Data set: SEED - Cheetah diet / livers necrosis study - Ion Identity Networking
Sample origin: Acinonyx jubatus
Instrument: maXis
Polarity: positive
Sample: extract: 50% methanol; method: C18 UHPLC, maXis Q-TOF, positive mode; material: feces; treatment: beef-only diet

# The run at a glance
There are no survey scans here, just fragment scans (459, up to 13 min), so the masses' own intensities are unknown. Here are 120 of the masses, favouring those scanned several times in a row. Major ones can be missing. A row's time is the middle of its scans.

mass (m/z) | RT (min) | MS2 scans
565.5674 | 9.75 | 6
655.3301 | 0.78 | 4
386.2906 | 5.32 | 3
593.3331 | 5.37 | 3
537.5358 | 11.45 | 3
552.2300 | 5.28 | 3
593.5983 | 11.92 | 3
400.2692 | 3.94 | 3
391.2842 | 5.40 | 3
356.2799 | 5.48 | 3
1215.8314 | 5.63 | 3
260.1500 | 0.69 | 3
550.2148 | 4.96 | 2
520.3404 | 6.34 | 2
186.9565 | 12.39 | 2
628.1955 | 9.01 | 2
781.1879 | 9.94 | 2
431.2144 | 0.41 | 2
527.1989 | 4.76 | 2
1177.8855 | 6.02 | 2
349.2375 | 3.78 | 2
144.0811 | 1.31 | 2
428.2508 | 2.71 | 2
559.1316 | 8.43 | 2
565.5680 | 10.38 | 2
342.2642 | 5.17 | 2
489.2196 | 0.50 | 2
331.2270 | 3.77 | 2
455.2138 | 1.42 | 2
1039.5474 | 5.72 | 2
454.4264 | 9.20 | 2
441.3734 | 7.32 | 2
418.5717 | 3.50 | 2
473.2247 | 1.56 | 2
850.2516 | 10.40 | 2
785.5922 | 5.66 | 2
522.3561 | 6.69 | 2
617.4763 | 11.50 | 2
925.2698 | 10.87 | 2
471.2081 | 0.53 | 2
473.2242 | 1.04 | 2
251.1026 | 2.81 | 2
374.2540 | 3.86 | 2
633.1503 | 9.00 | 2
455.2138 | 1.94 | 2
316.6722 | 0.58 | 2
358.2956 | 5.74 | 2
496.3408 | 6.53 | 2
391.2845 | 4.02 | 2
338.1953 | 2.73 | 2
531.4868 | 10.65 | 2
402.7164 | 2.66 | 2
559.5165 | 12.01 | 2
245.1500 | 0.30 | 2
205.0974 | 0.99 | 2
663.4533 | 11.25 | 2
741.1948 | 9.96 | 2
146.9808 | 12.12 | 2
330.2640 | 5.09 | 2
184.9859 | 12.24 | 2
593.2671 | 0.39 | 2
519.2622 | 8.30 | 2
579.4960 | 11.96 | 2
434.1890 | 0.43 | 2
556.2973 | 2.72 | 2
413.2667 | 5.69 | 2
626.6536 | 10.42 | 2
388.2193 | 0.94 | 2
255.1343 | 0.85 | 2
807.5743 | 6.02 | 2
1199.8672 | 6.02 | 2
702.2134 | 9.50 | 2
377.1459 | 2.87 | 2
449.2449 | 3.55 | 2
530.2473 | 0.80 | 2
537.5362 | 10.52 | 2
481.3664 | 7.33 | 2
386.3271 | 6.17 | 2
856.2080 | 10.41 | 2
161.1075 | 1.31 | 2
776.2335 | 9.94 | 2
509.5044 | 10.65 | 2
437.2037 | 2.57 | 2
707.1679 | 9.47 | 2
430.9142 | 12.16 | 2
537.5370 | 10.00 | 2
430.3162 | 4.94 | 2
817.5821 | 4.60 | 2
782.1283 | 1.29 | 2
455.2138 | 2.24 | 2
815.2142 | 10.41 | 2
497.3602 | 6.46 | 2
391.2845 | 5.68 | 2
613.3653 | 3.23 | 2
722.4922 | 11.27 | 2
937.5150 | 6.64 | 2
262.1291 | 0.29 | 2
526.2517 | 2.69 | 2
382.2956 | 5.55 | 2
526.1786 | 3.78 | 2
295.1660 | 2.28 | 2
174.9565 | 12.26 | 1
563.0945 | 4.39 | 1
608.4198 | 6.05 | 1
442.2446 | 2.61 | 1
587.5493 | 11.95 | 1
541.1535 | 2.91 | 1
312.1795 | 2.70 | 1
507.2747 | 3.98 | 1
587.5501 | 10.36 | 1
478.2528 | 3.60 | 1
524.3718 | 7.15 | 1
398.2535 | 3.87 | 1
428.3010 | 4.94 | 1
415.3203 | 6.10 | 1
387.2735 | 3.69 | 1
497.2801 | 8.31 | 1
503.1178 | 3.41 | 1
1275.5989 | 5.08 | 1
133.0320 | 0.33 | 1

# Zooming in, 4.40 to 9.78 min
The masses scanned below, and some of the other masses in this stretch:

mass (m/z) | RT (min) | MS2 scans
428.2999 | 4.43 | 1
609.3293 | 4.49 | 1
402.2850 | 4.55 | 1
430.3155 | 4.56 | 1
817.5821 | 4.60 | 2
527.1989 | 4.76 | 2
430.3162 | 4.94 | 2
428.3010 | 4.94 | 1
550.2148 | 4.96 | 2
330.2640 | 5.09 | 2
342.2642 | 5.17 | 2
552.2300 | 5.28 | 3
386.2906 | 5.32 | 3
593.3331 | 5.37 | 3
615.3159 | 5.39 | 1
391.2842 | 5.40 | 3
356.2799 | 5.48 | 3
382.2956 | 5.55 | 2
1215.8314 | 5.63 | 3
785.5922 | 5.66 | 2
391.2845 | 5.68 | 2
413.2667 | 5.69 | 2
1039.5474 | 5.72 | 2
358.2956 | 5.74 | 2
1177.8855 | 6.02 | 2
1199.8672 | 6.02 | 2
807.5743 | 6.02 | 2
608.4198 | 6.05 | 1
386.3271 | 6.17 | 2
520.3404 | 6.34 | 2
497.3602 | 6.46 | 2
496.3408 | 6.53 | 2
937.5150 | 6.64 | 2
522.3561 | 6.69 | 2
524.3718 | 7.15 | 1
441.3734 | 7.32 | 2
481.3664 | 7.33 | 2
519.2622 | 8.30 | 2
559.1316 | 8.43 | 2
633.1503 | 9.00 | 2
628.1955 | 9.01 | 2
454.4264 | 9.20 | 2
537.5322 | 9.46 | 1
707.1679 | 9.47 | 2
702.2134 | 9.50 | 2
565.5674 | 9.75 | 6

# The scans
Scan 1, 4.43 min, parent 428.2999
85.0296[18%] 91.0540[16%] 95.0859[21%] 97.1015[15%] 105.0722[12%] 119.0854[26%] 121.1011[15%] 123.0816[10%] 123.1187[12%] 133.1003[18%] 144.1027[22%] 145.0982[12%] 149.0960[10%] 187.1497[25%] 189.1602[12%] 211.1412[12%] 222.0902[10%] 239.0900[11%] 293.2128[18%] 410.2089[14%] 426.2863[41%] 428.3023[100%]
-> Fragments are those of a acylcarnitine. Mass fits CAR 16:2;O2, C23H41NO6, as [M+H]+.
Peak assignments:
- 428.3023 = precursor
- 293.2128 = C18H29O3+ (C5H13NO3 lost)
- 222.0902 = C12H14O4+•
- 149.0960 = C10H13O+
- 144.1027 = C7H14NO2+
- 123.0816 = C8H11O+
- 121.1011 = C9H13+
- 119.0854 = C9H11+
- 97.1015 = C7H13+
- 95.0859 = C7H11+
- 91.0540 = C7H7+

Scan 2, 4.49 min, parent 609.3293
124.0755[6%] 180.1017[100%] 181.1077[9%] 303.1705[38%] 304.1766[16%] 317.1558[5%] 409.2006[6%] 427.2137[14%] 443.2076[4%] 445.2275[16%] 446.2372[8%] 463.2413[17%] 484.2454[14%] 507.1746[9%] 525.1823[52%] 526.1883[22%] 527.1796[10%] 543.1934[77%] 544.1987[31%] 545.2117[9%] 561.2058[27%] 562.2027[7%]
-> C33H45N4O7+; most likely C33H44N4O7 as [M+H]+. No structure assigned. Much of the strong signal is not assigned to this ion.

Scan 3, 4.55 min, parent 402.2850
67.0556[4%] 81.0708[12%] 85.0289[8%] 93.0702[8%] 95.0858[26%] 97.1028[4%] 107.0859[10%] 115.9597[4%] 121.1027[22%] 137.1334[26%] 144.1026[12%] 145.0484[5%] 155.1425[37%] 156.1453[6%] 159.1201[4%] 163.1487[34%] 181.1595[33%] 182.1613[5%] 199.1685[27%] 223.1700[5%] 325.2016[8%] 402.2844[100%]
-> C21H40NO6+; most likely C21H39NO6 as [M+H]+. No structure assigned.
Peak assignments:
- 402.2844 = precursor
- 325.2016 = C18H29O5+
- 223.1700 = C14H23O2+ (C7H17NO4 lost)
- 199.1685 = C12H23O2+
- 181.1595 = C12H21O+
- 163.1487 = C12H19+
- 155.1425 = C10H19O+
- 144.1026 = C7H14NO2+
- 137.1334 = C10H17+
- 107.0859 = C8H11+
- 95.0858 = C7H11+
- 93.0702 = C7H9+
- 85.0289 = C4H5O2+
- 81.0708 = C6H9+

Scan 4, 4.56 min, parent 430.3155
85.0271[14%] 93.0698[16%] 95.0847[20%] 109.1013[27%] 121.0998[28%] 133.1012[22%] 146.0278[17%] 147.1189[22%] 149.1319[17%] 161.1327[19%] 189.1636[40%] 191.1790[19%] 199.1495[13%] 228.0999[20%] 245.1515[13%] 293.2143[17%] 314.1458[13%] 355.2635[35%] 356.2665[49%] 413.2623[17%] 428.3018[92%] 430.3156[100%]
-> By mass alone: 161.1327 C12H17+, 149.1319 C11H17+, 133.1012 C10H13+, 109.1013 C8H13+, 93.0698 C7H9+.

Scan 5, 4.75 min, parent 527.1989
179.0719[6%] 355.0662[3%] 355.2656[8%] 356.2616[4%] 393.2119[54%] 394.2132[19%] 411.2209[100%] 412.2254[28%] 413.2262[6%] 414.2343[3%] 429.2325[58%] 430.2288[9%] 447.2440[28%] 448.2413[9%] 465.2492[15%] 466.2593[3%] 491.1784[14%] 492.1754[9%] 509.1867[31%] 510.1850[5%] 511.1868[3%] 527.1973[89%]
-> Precursor loses 2 H2O to 491.1784, SO3 to 447.2440.

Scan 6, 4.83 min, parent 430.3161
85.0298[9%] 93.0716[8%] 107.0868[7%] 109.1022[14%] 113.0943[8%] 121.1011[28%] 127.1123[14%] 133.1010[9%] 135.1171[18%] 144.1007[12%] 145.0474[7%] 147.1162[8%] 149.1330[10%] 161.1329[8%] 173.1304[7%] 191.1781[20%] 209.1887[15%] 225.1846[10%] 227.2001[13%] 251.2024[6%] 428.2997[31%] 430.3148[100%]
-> Tentative composition C23H44NO6+.

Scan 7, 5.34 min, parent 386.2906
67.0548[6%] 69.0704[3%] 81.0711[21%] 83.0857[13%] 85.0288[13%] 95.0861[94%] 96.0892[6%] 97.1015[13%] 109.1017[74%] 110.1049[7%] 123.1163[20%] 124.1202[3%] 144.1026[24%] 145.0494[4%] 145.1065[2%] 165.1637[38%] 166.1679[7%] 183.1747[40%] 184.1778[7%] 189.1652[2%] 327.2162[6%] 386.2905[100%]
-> C21H40NO5+; most likely C21H39NO5 as [M+H]+. No structure assigned.
Peak assignments:
- 386.2905 = precursor
- 327.2162 = C18H31O5+ (C3H9N lost)
- 183.1747 = C12H23O+
- 165.1637 = C12H21+
- 145.0494 = C6H9O4+
- 144.1026 = C7H14NO2+
- 123.1163 = C9H15+
- 109.1017 = C8H13+
- 97.1015 = C7H13+
- 95.0861 = C7H11+
- 85.0288 = C4H5O2+
- 83.0857 = C6H11+
- 67.0548 = C5H7+

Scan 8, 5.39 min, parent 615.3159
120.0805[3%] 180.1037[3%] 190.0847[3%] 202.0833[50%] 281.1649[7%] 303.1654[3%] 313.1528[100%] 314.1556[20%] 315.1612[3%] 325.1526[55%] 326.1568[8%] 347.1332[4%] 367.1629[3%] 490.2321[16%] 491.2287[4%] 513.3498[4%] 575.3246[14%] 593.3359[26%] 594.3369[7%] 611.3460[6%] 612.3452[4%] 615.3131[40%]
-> Tentatively Urobilinogen, CCC1=C(C)C(Cc2[nH]c(Cc3[nH]c(CC4NC(=O)C(C)=C4CC)c(C)c3CCC(=O)O)c(CCC(=O)O)c2C)NC1=O (C33H44N4O6, [M+Na]+).
Candidates for C33H44N4O6 [M+Na]+, with the chance of each:
- Urobilinogen, CCC1=C(C)C(Cc2[nH]c(Cc3[nH]c(CC4NC(=O)C(C)=C4CC)c(C)c3CCC(=O)O)c(CCC(=O)O)c2C)NC1=O 68%
- CCC1=C(C)C(Cc2[nH]c(Cc3[nH]c(CC4NC(=O)C(CC)=C4C)c(C)c3CCC(=O)O)c(CCC(=O)O)c2C)NC1=O 7%
- other 25%
Peak assignments:
- 615.3131 = precursor
- 281.1649 = C18H21N2O+

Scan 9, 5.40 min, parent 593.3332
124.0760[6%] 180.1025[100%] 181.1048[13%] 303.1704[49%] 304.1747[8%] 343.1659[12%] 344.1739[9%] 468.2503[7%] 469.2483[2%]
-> Comes out with scan 8, and the two masses fit one molecule, C33H44N4O6, as [M+Na]+ there and [M+H]+ here. Tentatively Urobilinogen, CCC1=C(C)C(Cc2[nH]c(Cc3[nH]c(CC4NC(=O)C(C)=C4CC)c(C)c3CCC(=O)O)c(CCC(=O)O)c2C)NC1=O (C33H44N4O6, [M+H]+). Likely class: Tetrapyrroles and derivatives.
Candidates for C33H44N4O6 [M+H]+, with the chance of each:
- Urobilinogen, CCC1=C(C)C(Cc2[nH]c(Cc3[nH]c(CC4NC(=O)C(C)=C4CC)c(C)c3CCC(=O)O)c(CCC(=O)O)c2C)NC1=O 65%
- CCC1=C(C)C(Cc2[nH]c(Cc3[nH]c(CC4NC(=O)C(CC)=C4C)c(C)c3CCC(=O)O)c(CCC(=O)O)c2C)NC1=O 6%
- other 29%
Peak assignments:
- 468.2503 = C26H34N3O5+ (C7H11NO lost)
- 343.1659 = C19H23N2O4+
- 303.1704 = C17H23N2O3+
- 180.1025 = C10H14NO2+
- 124.0760 = C7H10NO+

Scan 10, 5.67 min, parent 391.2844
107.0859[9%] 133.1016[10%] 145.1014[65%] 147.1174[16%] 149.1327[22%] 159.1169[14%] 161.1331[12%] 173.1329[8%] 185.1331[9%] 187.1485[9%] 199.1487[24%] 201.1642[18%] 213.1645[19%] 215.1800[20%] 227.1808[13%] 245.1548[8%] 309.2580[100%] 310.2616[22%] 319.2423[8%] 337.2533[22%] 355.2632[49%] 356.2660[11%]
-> Putatively 12-Ketolithocholic acid (C24H38O4, [M+H]+): CC(CCC(=O)O)C1CCC2C3CCC4CC(O)CCC4(C)C3CC(=O)C12C A positional isomer or stereoisomer could give the same spectrum.
Peak assignments:
- 355.2632 = C24H35O2+ (2 H2O lost)
- 337.2533 = C24H33O+ (3 H2O lost)
- 319.2423 = C24H31+
- 309.2580 = C23H33+
- 245.1548 = C16H21O2+ (C8H18O2 lost)
- 227.1808 = C17H23+ (C7H16O4 lost)
- 215.1800 = C16H23+ (C8H16O4 lost)
- 213.1645 = C16H21+ (C8H18O4 lost)
- 201.1642 = C15H21+ (C9H18O4 lost)
- 199.1487 = C15H19+ (C9H20O4 lost)
- 187.1485 = C14H19+
- 185.1331 = C14H17+
- 173.1329 = C13H17+
- 161.1331 = C12H17+
- 159.1169 = C12H15+
- 149.1327 = C11H17+
- 147.1174 = C11H15+
- 145.1014 = C11H13+
- 133.1016 = C10H13+
- 107.0859 = C8H11+

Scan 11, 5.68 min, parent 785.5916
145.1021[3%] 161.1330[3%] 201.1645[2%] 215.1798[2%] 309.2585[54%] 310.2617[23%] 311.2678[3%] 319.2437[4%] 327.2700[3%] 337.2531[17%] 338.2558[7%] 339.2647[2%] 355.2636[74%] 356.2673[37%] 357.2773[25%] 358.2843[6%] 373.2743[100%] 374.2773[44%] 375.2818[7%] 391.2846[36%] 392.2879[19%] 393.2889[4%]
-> Tentative composition C48H81O8+.
Peak assignments:
- 391.2846 = C24H39O4+
- 373.2743 = C24H37O3+
- 355.2636 = C24H35O2+
- 337.2531 = C24H33O+
- 309.2585 = C23H33+

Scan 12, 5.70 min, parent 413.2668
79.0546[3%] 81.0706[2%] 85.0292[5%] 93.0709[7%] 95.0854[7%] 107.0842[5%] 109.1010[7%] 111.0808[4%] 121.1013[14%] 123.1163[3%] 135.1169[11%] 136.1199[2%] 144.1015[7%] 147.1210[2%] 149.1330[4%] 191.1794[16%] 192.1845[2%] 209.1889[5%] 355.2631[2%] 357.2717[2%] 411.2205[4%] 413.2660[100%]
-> Elutes with scan 10, and together they fit one molecule, C24H38O4, as [M+H]+ there and [M+Na]+ here. Tentatively 12-Ketolithocholic acid, CC(CCC(=O)O)C1CCC2C3CCC4CC(O)CCC4(C)C3CC(=O)C12C or a related isomer (C24H38O4, [M+Na]+).
Candidates for C24H38O4 [M+Na]+, with the chance of each:
- 12-Ketolithocholic acid, CC(CCC(=O)O)C1CCC2C3CCC4CC(O)CCC4(C)C3CC(=O)C12C 46%
- CC(CCC(=O)O)C1CCC2C3CC(=O)C4CC(O)CCC4(C)C3CCC12C 6%
- 3a,7k-chenodeoxy-cholic-acid, CC(CCC(=O)O)C1CCC2C3C(=O)CC4CC(O)CCC4(C)C3CCC12C 5%
- 7beta-Hydroxy-12-oxo-5beta-cholan-24-oic Acid, CC(CCC(=O)O)C1CCC2C3C(O)CC4CCCCC4(C)C3CC(=O)C12C 4%
- 3beta-Hydroxy-11-oxo-5beta-cholan-24-oic Acid, CC(CCC(=O)O)C1CCC2C3CCC4CC(O)CCC4(C)C3C(=O)CC12C 4%
- other 35%
Peak assignments:
- 413.2660 = precursor
- 209.1889 = C12H26NaO+
- 191.1794 = C14H23+
- 149.1330 = C11H17+
- 135.1169 = C10H15+
- 123.1163 = C9H15+
- 121.1013 = C9H13+
- 111.0808 = C7H11O+
- 109.1010 = C8H13+
- 95.0854 = C7H11+
- 93.0709 = C7H9+
- 85.0292 = C4H5O2+
- 81.0706 = C6H9+
- 79.0546 = C6H7+

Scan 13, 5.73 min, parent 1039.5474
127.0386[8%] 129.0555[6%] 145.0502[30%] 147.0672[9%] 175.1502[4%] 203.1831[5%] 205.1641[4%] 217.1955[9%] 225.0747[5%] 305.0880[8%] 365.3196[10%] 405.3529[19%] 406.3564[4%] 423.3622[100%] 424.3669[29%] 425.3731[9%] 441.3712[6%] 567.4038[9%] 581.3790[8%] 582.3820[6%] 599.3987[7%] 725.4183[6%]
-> [M+H]+ of C53H82O20; probably 3-Rha(1-2)Ara(1-2)GluA-22-DDMP Soyasaponenol B (NMR), CC1=C(O)C(=O)CC(OC2CC(C)(C)CC3C4=CCC5C6(C)CCC(OC7OC(C(=O)O)C(O)C(O)C7OC7OCC(O)C(O)C7OC7OC(C)C(O)C(O)C7O)C(C)(CO)C6CCC5(C)C4(C)CCC23C)O1 or a near isomer.
Peak assignments:
- 725.4183 = C31H65O18+
- 441.3712 = C30H49O2+
- 423.3622 = C30H47O+
- 405.3529 = C30H45+
- 365.3196 = C27H41+
- 305.0880 = C12H17O9+
- 217.1955 = C16H25+
- 145.0502 = C6H9O4+
- 129.0555 = C6H9O3+
- 127.0386 = C6H7O3+

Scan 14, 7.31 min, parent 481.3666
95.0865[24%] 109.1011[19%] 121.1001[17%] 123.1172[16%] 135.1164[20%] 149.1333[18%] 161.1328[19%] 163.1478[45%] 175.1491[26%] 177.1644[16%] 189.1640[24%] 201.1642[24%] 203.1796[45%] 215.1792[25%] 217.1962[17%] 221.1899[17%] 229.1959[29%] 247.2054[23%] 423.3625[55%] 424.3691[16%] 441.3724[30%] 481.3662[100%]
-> C30H50NaO3+; most likely C30H50O3 as [M+Na]+. No structure assigned.
Peak assignments:
- 481.3662 = precursor
- 247.2054 = C17H27O+
- 229.1959 = C17H25+
- 221.1899 = C15H25O+
- 217.1962 = C16H25+
- 215.1792 = C16H23+
- 203.1796 = C15H23+
- 201.1642 = C15H21+
- 189.1640 = C14H21+
- 177.1644 = C13H21+
- 175.1491 = C13H19+
- 163.1478 = C12H19+
- 161.1328 = C12H17+
- 149.1333 = C11H17+
- 135.1164 = C10H15+
- 123.1172 = C9H15+
- 109.1011 = C8H13+
- 95.0865 = C7H11+

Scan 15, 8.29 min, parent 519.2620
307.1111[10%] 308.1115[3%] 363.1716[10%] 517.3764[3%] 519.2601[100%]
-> Tentative composition C32H36N2NaO3+. This ion alone may not settle the call.

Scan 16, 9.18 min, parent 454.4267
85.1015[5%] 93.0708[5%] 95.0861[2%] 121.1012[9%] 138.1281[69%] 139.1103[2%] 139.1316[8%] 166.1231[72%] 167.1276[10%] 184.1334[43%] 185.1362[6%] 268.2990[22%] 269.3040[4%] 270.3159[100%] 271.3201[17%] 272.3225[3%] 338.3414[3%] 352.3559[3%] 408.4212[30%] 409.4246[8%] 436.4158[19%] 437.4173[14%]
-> Tentatively 10-(octadecylamino)-10-oxodecanoic acid, CCCCCCCCCCCCCCCCCCNC(=O)CCCCCCCCC(=O)O or a related isomer (C28H55NO3, [M+H]+).
Peak assignments:
- 436.4158 = C28H54NO2+ (H2O lost)
- 408.4212 = C27H54NO+ (CH2O2 lost)
- 270.3159 = C18H40N+ (C10H16O3 lost)
- 268.2990 = C18H38N+ (C10H18O3 lost)
- 184.1334 = C10H18NO2+
- 166.1231 = C10H16NO+
- 138.1281 = C9H16N+
- 121.1012 = C9H13+
- 93.0708 = C7H9+
- 85.1015 = C6H13+

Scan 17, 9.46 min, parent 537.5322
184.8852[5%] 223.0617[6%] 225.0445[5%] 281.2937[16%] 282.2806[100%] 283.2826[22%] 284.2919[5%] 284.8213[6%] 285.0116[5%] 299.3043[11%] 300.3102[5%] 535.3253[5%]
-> Tentatively N-[2-(hexadecanoylamino)ethyl]hexadecanamide, CCCCCCCCCCCCCCCC(=O)NCCNC(=O)CCCCCCCCCCCCCCC or a related isomer (C34H68N2O2, [M+H]+). A better scan would help confirm this.
Peak assignments:
- 282.2806 = C18H36NO+

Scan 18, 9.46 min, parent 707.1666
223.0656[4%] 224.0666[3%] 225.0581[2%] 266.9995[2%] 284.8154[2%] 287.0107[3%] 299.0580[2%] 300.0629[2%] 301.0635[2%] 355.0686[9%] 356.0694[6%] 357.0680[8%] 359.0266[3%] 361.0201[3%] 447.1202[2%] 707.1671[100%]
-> Reads as siloxane background ion.

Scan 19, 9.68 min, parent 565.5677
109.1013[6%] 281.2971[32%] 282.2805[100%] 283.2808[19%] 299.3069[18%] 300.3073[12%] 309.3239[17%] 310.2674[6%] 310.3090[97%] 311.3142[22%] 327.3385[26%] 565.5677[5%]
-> [M+H]+ of C36H72N2O2; probably N-[2-(hexadecanoylamino)ethyl]octadecanamide, CCCCCCCCCCCCCCCCCC(=O)NCCNC(=O)CCCCCCCCCCCCCCC or a near isomer.
Peak assignments:
- 565.5677 = precursor
- 327.3385 = C20H43N2O+
- 299.3069 = C18H39N2O+
- 282.2805 = C18H36NO+
- 281.2971 = C18H37N2+
- 109.1013 = C8H13+

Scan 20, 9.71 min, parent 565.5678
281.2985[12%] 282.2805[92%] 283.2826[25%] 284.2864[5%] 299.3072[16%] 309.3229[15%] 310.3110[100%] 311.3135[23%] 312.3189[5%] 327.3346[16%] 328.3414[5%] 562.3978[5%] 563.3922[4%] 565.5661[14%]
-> Tentative composition C36H73N2O2+. This spectrum alone may not be enough to confirm it.
Candidates for C36H72N2O2 [M+H]+, with the chance of each:
- N-[2-(hexadecanoylamino)ethyl]octadecanamide, CCCCCCCCCCCCCCCCCC(=O)NCCNC(=O)CCCCCCCCCCCCCCC 11%
- CCCCCCCCCCCCCCCC(=O)NCCN(CC)C(=O)CCCCCCCCCCCCCCC (in silico) 5%
- other 84%
Peak assignments:
- 565.5661 = precursor
- 310.3110 = C20H40NO+
- 299.3072 = C18H39N2O+
- 282.2805 = C18H36NO+

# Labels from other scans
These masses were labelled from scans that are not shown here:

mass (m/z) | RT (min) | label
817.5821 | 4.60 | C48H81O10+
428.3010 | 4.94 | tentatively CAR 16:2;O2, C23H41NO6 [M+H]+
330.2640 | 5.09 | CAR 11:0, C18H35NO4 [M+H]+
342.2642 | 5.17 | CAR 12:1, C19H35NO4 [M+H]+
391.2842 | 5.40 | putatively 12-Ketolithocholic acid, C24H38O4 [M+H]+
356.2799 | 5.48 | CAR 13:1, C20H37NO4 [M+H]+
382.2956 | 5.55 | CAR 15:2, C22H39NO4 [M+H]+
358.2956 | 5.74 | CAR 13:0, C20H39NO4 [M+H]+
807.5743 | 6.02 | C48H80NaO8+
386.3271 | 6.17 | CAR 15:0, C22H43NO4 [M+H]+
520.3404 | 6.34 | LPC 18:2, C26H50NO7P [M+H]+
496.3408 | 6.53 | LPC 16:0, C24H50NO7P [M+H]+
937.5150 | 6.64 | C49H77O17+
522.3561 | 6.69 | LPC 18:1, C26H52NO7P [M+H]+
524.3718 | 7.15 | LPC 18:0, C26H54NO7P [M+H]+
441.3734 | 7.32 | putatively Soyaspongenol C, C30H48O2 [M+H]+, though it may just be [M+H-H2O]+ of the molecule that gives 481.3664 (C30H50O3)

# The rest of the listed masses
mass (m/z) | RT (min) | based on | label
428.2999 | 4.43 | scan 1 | CAR 16:2;O2, C23H41NO6 [M+H]+
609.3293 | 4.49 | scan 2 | probably C33H44N4O7 [M+H]+ (the spectrum may be mixed)
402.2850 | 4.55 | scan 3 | probably C21H39NO6 [M+H]+
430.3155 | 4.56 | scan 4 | not assigned
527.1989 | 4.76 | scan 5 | not assigned
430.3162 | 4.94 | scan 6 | tentatively C23H44NO6+
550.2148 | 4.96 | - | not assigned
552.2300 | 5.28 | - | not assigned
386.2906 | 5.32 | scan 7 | probably C21H39NO5 [M+H]+
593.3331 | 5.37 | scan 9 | tentatively Urobilinogen, C33H44N4O6 [M+H]+
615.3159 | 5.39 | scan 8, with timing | probably [M+Na]+ of the molecule that gives 593.3331 (tentatively Urobilinogen)
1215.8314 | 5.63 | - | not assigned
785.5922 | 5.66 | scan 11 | tentatively C48H81O8+
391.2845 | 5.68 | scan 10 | putatively 12-Ketolithocholic acid, C24H38O4 [M+H]+
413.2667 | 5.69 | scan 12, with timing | probably [M+Na]+ of the molecule that gives 391.2845 (putatively 12-Ketolithocholic acid)
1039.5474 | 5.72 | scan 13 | likely 3-Rha(1-2)Ara(1-2)GluA-22-DDMP Soyasaponenol B (NMR) or an isomer, C53H82O20 [M+H]+
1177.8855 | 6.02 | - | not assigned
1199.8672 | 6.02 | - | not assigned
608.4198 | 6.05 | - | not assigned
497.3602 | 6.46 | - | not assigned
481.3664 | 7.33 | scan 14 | probably C30H50O3 [M+Na]+
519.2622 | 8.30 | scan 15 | tentatively C32H36N2NaO3+
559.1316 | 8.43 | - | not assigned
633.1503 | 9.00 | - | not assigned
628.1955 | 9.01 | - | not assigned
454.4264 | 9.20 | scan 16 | tentatively 10-(octadecylamino)-10-oxodecanoic acid or an isomer, C28H55NO3 [M+H]+, usually a lab contaminant
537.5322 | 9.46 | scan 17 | tentatively N-[2-(hexadecanoylamino)ethyl]hexadecanamide or an isomer, C34H68N2O2 [M+H]+, usually a lab contaminant
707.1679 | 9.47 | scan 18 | probably a siloxane background ion
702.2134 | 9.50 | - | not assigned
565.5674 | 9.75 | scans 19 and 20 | likely N-[2-(hexadecanoylamino)ethyl]octadecanamide or an isomer, C36H72N2O2 [M+H]+, usually a lab contaminant

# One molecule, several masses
- At 5.37 min, 2 masses probably come from one molecule, tentatively Urobilinogen (C33H44N4O6): 593.3331 [M+H]+ and 615.3159 [M+Na]+.
- At 5.68 min, 2 masses probably come from one molecule, putatively 12-Ketolithocholic acid (C24H38O4): 391.2845 [M+H]+ and 413.2667 [M+Na]+.